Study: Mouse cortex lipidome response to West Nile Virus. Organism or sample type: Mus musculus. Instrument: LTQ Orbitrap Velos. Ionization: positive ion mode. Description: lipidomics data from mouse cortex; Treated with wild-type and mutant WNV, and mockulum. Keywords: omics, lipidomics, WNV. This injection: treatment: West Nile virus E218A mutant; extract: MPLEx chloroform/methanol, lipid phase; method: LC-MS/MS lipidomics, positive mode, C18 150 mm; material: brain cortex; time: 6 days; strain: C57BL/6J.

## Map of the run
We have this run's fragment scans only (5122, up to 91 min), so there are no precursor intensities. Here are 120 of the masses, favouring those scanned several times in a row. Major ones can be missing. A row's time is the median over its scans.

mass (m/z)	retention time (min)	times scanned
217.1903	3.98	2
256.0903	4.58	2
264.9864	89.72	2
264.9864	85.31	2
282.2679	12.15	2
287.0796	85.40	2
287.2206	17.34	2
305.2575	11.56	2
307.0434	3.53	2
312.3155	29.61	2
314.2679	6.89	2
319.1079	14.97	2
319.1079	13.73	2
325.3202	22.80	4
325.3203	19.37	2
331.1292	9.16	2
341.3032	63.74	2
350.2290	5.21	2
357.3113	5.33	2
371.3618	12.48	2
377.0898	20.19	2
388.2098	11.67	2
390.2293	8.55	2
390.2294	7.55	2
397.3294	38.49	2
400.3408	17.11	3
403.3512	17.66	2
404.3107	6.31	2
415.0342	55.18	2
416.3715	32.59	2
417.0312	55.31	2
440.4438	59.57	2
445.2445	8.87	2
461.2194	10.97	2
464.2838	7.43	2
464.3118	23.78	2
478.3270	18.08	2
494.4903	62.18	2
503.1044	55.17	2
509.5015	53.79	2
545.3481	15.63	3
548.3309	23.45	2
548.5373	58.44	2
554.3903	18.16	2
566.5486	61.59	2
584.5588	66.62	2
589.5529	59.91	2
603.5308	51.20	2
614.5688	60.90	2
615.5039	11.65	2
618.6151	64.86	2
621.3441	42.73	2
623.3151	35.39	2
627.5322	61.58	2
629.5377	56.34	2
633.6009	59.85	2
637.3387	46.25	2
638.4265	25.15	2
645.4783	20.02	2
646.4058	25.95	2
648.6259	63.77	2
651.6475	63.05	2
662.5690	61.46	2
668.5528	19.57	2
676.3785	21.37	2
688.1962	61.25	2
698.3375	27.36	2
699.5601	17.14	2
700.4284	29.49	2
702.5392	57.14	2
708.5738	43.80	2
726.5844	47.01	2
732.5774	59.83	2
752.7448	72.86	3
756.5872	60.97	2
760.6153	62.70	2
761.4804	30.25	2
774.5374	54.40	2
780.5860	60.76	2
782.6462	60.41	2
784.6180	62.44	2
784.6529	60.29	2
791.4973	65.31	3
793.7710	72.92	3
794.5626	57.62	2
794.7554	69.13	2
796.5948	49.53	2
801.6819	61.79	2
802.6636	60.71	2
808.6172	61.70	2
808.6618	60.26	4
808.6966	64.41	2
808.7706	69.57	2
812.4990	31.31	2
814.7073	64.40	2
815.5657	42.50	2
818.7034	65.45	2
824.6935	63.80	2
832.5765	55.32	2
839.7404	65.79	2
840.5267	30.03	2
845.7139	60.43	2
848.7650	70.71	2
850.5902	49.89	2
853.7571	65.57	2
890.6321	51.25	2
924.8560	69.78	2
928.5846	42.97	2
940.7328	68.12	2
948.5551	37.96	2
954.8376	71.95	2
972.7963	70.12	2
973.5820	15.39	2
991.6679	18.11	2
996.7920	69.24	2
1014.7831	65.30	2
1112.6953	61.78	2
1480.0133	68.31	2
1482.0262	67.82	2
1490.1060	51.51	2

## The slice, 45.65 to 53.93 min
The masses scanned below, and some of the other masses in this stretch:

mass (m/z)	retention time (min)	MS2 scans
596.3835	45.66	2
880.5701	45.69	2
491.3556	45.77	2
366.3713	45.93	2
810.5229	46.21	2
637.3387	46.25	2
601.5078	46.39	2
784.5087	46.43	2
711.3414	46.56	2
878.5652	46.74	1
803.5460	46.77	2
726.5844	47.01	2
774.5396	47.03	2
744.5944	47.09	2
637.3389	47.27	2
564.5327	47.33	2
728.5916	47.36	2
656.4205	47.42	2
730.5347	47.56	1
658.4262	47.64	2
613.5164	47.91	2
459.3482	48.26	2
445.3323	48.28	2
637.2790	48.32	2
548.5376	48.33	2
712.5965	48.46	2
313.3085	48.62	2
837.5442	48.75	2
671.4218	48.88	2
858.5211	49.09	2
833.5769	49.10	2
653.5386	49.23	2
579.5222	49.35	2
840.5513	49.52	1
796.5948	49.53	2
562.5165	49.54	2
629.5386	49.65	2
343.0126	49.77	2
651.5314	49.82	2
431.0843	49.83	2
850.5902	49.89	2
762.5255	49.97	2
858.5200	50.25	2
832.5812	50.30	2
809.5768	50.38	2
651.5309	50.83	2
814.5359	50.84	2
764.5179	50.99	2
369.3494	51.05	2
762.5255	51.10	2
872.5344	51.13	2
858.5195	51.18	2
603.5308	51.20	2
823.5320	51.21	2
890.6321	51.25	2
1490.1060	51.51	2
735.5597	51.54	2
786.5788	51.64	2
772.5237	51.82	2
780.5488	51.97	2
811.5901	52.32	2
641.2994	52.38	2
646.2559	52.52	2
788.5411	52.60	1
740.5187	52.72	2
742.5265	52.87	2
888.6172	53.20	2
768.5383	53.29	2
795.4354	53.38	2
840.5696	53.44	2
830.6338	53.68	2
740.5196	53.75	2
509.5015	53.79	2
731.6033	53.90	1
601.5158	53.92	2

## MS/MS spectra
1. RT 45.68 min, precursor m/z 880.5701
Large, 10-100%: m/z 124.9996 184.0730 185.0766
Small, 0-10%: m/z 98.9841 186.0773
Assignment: A weak lead: PC 40:7;O3, C48H82NO11P, [M+H]+.
Assigned peaks: 124.9996: C2H6O4P+; 184.0730: C5H15NO4P+

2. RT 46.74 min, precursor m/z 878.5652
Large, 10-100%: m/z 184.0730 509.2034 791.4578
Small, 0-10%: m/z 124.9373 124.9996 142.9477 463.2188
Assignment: phosphatidylcholine; PC 44:12; C52H80NO8P; [M+H]+. Only the total of carbons and double bonds is known.
Assigned peaks: 124.9996: C2H6O4P+; 184.0730: C5H15NO4P+

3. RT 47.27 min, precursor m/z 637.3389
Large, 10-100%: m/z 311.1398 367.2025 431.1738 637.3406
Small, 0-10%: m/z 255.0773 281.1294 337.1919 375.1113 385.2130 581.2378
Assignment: Tentative formulas, best first: C34H55O7P2+, score 0.40.

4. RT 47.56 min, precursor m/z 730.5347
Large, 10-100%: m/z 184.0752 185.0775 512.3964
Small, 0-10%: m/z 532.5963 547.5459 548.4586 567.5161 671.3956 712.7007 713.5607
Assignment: Likely formula C40H76NO8P ([M+H]+, ion C40H77NO8P+). Likely class: Glycerophospholipids.
Assigned peaks: 184.0752: C12H10NO+; 547.5459: C37H71O2+ (C3H6NO6P lost)

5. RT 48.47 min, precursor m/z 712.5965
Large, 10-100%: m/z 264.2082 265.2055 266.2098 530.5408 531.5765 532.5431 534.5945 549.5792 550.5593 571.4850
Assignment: Ion formula probably C42H80NO7+. The selected precursor is its M+2 isotope peak.

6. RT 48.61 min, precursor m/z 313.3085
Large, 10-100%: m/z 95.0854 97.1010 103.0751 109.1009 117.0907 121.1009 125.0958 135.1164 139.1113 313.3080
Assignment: The ion is C20H41O2+. Likely class: Fatty Acyls.
Assigned peaks: 95.0854: C7H11+; 97.1010: C7H13+; 103.0751: C5H11O2+; 109.1009: C8H13+; 117.0907: C6H13O2+ (C14H28 lost); 121.1009: C9H13+; 125.0958: C8H13O+; 135.1164: C10H15+; 139.1113: C9H15O+; 313.3080: C20H41O2+ (precursor)

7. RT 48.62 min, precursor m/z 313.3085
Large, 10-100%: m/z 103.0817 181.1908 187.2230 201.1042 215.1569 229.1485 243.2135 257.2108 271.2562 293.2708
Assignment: Ion formula probably C20H41O2+. Much of the strong signal is not assigned to this ion.

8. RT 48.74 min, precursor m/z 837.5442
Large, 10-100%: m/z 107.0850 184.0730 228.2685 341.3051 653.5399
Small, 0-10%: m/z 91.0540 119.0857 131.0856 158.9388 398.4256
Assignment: A weak lead: PS 40:6, C46H78NO10P, [M+H]+. The selected precursor is its M+1 isotope peak.

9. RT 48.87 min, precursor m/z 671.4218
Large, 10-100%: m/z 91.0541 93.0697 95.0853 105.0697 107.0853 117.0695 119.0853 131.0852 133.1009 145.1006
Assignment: Low-mass fragments fit 145.1006 C11H13+, 133.1009 C10H13+, 131.0852 C10H11+, 119.0853 C9H11+, 117.0695 C9H9+, 107.0853 C8H11+, 105.0697 C8H9+, 95.0853 C7H11+, 93.0697 C7H9+, 91.0541 C7H7+. Commonly read as 91.0541 (benzyl or tropylium), though other structures fit. Tentative formulas, best first: C50H55O+, score 0.12.

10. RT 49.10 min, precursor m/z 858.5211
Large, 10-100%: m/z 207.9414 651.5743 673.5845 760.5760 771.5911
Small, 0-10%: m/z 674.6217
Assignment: The ion is C46H78NNaO10P+. This scan alone may not settle the call.

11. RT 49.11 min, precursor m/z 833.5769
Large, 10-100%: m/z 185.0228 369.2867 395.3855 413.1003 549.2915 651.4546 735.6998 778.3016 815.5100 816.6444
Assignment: Ion formula probably C47H82N2O8P+. This scan alone may not settle the call.

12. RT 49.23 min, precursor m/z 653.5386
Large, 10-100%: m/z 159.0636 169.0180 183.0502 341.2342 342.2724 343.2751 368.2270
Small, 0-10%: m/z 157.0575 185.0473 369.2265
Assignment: Ion formula probably C43H71O4+. The selected precursor is its M+2 isotope peak.

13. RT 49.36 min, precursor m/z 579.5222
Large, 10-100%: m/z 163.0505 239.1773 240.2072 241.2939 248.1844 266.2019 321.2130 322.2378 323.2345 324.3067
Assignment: Ion formula probably C37H69O4+. The selected precursor is its M+2 isotope peak.

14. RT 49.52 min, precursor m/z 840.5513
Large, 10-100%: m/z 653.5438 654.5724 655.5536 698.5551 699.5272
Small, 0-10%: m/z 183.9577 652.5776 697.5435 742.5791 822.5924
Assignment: The ion is C49H79NO8P+. Likely class: Glycerophospholipids. This scan alone may not settle the call.

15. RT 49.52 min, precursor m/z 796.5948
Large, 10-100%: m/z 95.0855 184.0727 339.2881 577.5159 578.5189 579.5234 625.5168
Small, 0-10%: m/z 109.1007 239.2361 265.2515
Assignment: Low-mass fragments fit 109.1007 C8H13+, 95.0855 C7H11+.

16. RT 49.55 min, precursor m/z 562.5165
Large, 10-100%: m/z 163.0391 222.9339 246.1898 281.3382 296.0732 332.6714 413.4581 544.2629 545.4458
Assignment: Ion formula probably C36H68NO3+. This scan alone may not settle the call.

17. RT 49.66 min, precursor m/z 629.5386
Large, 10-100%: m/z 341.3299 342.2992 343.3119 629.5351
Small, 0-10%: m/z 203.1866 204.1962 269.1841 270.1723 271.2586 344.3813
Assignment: Ion formula probably C41H71O4+. The selected precursor is its M+2 isotope peak.

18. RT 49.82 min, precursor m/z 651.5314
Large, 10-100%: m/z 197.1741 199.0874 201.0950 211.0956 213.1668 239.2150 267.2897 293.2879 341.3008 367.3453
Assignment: The ion is C43H71O4+. This scan alone may not settle the call. Much of the strong signal is not assigned to this ion.

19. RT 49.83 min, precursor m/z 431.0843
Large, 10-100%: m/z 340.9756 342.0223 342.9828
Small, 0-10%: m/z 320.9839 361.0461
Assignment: Likely inorganic or metal-containing ion.

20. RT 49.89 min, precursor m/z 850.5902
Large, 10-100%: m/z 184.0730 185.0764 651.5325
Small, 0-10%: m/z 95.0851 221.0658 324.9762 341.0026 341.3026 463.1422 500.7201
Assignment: Likely formula C48H84NO9P ([M+H]+, ion C48H85NO9P+). Likely class: Glycerophospholipids.
Assigned peaks: 184.0730: C5H15NO4P+

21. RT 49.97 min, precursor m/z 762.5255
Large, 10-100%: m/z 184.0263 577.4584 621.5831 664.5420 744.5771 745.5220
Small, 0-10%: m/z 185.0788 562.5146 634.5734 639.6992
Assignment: The ion is C40H77NO10P+. This scan alone may not settle the call.

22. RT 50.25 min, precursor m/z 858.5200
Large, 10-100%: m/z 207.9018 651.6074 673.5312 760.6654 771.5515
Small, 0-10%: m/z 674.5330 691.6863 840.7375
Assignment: Likely formula C46H78NO10P ([M+Na]+, ion C46H78NNaO10P+). Likely class: Glycerophospholipids. This scan alone may not settle the call.
Assigned peaks: 673.5312: C42H74O4P+ (C4H4NNaO6 lost)

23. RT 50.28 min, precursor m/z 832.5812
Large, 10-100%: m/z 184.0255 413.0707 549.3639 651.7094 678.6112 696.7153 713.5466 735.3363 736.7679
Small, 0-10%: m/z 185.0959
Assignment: Ion formula probably C48H83NO8P+.

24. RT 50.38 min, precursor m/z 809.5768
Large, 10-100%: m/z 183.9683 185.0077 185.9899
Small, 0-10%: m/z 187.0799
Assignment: Ion formula probably C45H82N2O8P+.

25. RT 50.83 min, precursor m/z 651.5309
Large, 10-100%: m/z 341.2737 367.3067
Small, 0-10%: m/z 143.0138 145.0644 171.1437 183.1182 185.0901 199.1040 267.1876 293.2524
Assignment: The ion is C43H71O4+. This scan alone may not settle the call. Much of the strong signal is not assigned to this ion.

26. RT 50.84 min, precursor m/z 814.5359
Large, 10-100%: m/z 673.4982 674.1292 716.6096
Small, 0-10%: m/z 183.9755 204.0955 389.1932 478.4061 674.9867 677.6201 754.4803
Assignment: The ion is C47H77NO8P+. Likely class: Glycerophospholipids. This scan alone may not settle the call.
Assigned peaks: 754.4803: C44H69NO7P+ (C3H8O lost)

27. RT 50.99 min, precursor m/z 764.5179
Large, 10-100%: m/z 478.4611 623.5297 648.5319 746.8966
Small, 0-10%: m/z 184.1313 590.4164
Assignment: A weak lead: PE 38:6, C43H74NO8P, [M+H]+.
Assigned peaks: 478.4611: C31H60NO2+; 590.4164: C31H61NO7P+ (C12H14O lost)

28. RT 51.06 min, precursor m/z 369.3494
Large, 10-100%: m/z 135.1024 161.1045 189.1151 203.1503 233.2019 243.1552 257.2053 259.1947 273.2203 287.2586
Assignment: The ion is C27H45+. This scan alone may not settle the call. Much of the strong signal is not assigned to this ion.

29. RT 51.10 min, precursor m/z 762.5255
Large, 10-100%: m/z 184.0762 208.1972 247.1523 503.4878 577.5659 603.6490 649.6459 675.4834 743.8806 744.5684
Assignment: Ion formula probably C40H77NO10P+.

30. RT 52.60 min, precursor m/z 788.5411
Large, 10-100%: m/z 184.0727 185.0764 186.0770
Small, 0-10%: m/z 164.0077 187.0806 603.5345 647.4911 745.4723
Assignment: Lipid PS 36:2 (C42H78NO10P, [M+H]+); chains and positions are not fixed.
Assigned peaks: 184.0727: C5H15NO4P+; 603.5345: C39H71O4+ (C3H8NO6P lost)

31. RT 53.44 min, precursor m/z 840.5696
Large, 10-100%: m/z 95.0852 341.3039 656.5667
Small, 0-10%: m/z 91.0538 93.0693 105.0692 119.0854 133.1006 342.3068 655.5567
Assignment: The ion is C46H83NO10P+. Likely class: Glycerophospholipids.
Assigned peaks: 91.0538: C7H7+; 93.0693: C7H9+; 95.0852: C7H11+; 105.0692: C8H9+; 119.0854: C9H11+; 133.1006: C10H13+; 341.3039: C21H41O3+

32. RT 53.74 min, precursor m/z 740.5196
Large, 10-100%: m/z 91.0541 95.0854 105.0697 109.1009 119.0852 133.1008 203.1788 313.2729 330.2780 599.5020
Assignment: Lipid PE 36:4 (C41H74NO8P, [M+H]+); chains and positions are not fixed.
Assigned peaks: 91.0541: C7H7+; 95.0854: C7H11+; 105.0697: C8H9+; 109.1009: C8H13+; 119.0852: C9H11+; 133.1008: C10H13+; 203.1788: C15H23+; 313.2729: C19H37O3+; 330.2780: C22H36NO+; 599.5020: C39H67O4+ (C2H8NO4P lost)

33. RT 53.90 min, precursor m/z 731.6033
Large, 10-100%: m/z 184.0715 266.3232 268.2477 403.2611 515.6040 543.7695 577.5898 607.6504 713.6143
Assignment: sphingomyelin; SM 36:1;O2; C41H83N2O6P; [M+H]+.
Assigned peaks: 403.2611: C21H40O5P+; 577.5898: C39H77O2+ (C2H7N2O4P lost); 607.6504: C40H83N2O+ (CHO5P lost)

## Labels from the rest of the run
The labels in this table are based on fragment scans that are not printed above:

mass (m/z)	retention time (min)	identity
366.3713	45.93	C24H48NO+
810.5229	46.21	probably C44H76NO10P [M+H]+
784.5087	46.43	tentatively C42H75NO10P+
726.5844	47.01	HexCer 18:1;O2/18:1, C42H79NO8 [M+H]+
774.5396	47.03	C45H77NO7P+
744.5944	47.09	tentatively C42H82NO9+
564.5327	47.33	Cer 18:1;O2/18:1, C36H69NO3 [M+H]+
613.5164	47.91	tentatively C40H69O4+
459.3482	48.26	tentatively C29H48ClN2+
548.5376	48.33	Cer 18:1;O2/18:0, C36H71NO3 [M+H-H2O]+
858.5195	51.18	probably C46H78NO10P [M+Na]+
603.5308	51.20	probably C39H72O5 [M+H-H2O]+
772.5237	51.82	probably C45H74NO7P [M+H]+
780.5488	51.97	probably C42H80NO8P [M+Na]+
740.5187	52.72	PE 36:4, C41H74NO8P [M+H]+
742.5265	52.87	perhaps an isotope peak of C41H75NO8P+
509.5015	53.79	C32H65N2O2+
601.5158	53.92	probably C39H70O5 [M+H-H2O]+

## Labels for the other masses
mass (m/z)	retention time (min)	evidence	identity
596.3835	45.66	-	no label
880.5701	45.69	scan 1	tentatively PC 40:7;O3, C48H82NO11P [M+H]+
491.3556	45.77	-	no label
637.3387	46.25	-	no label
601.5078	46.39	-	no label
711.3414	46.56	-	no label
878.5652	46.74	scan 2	PC 44:12, C52H80NO8P [M+H]+
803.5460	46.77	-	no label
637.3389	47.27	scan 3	no label
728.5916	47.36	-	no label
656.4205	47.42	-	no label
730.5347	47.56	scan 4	probably C40H76NO8P [M+H]+
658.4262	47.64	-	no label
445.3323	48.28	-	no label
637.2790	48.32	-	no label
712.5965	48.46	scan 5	perhaps an isotope peak of C42H80NO7+
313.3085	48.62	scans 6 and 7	C20H41O2+
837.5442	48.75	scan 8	perhaps an isotope peak of C46H79NO10P+
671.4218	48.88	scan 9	no label
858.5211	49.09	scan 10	probably C46H78NNaO10P+
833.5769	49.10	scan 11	tentatively C47H82N2O8P+
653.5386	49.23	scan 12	perhaps an isotope peak of C43H71O4+
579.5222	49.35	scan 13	perhaps an isotope peak of C37H69O4+
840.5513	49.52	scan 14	probably C49H79NO8P+
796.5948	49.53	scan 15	no label
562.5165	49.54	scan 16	tentatively C36H68NO3+
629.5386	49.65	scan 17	perhaps an isotope peak of C41H71O4+
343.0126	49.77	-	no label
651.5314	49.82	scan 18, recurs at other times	probably C43H71O4+ (the spectrum may be mixed) (perhaps background, or a peak's tail)
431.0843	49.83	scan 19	probably an inorganic or metal-containing ion
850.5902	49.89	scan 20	probably C48H84NO9P [M+H]+
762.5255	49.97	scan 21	probably C40H77NO10P+
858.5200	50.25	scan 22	probably C46H78NO10P [M+Na]+
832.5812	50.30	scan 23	tentatively C48H83NO8P+
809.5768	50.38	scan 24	tentatively C45H82N2O8P+
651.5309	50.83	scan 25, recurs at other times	probably C43H71O4+ (the spectrum may be mixed) (perhaps background, or a peak's tail)
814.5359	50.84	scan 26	probably C47H77NO8P+
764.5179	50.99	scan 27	tentatively PE 38:6, C43H74NO8P [M+H]+
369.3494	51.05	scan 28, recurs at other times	probably C27H45+ (the spectrum may be mixed) (perhaps background, or a peak's tail)
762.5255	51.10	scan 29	tentatively C40H77NO10P+
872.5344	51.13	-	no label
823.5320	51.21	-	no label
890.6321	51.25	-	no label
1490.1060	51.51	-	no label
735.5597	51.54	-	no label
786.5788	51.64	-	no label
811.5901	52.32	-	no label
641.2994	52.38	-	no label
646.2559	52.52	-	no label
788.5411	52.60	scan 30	PS 36:2, C42H78NO10P [M+H]+
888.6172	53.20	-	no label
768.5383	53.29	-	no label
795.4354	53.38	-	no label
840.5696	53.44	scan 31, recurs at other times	C46H83NO10P+ (perhaps background, or a peak's tail)
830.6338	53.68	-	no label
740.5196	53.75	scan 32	PE 36:4, C41H74NO8P [M+H]+
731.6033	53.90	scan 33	SM 36:1;O2, C41H83N2O6P [M+H]+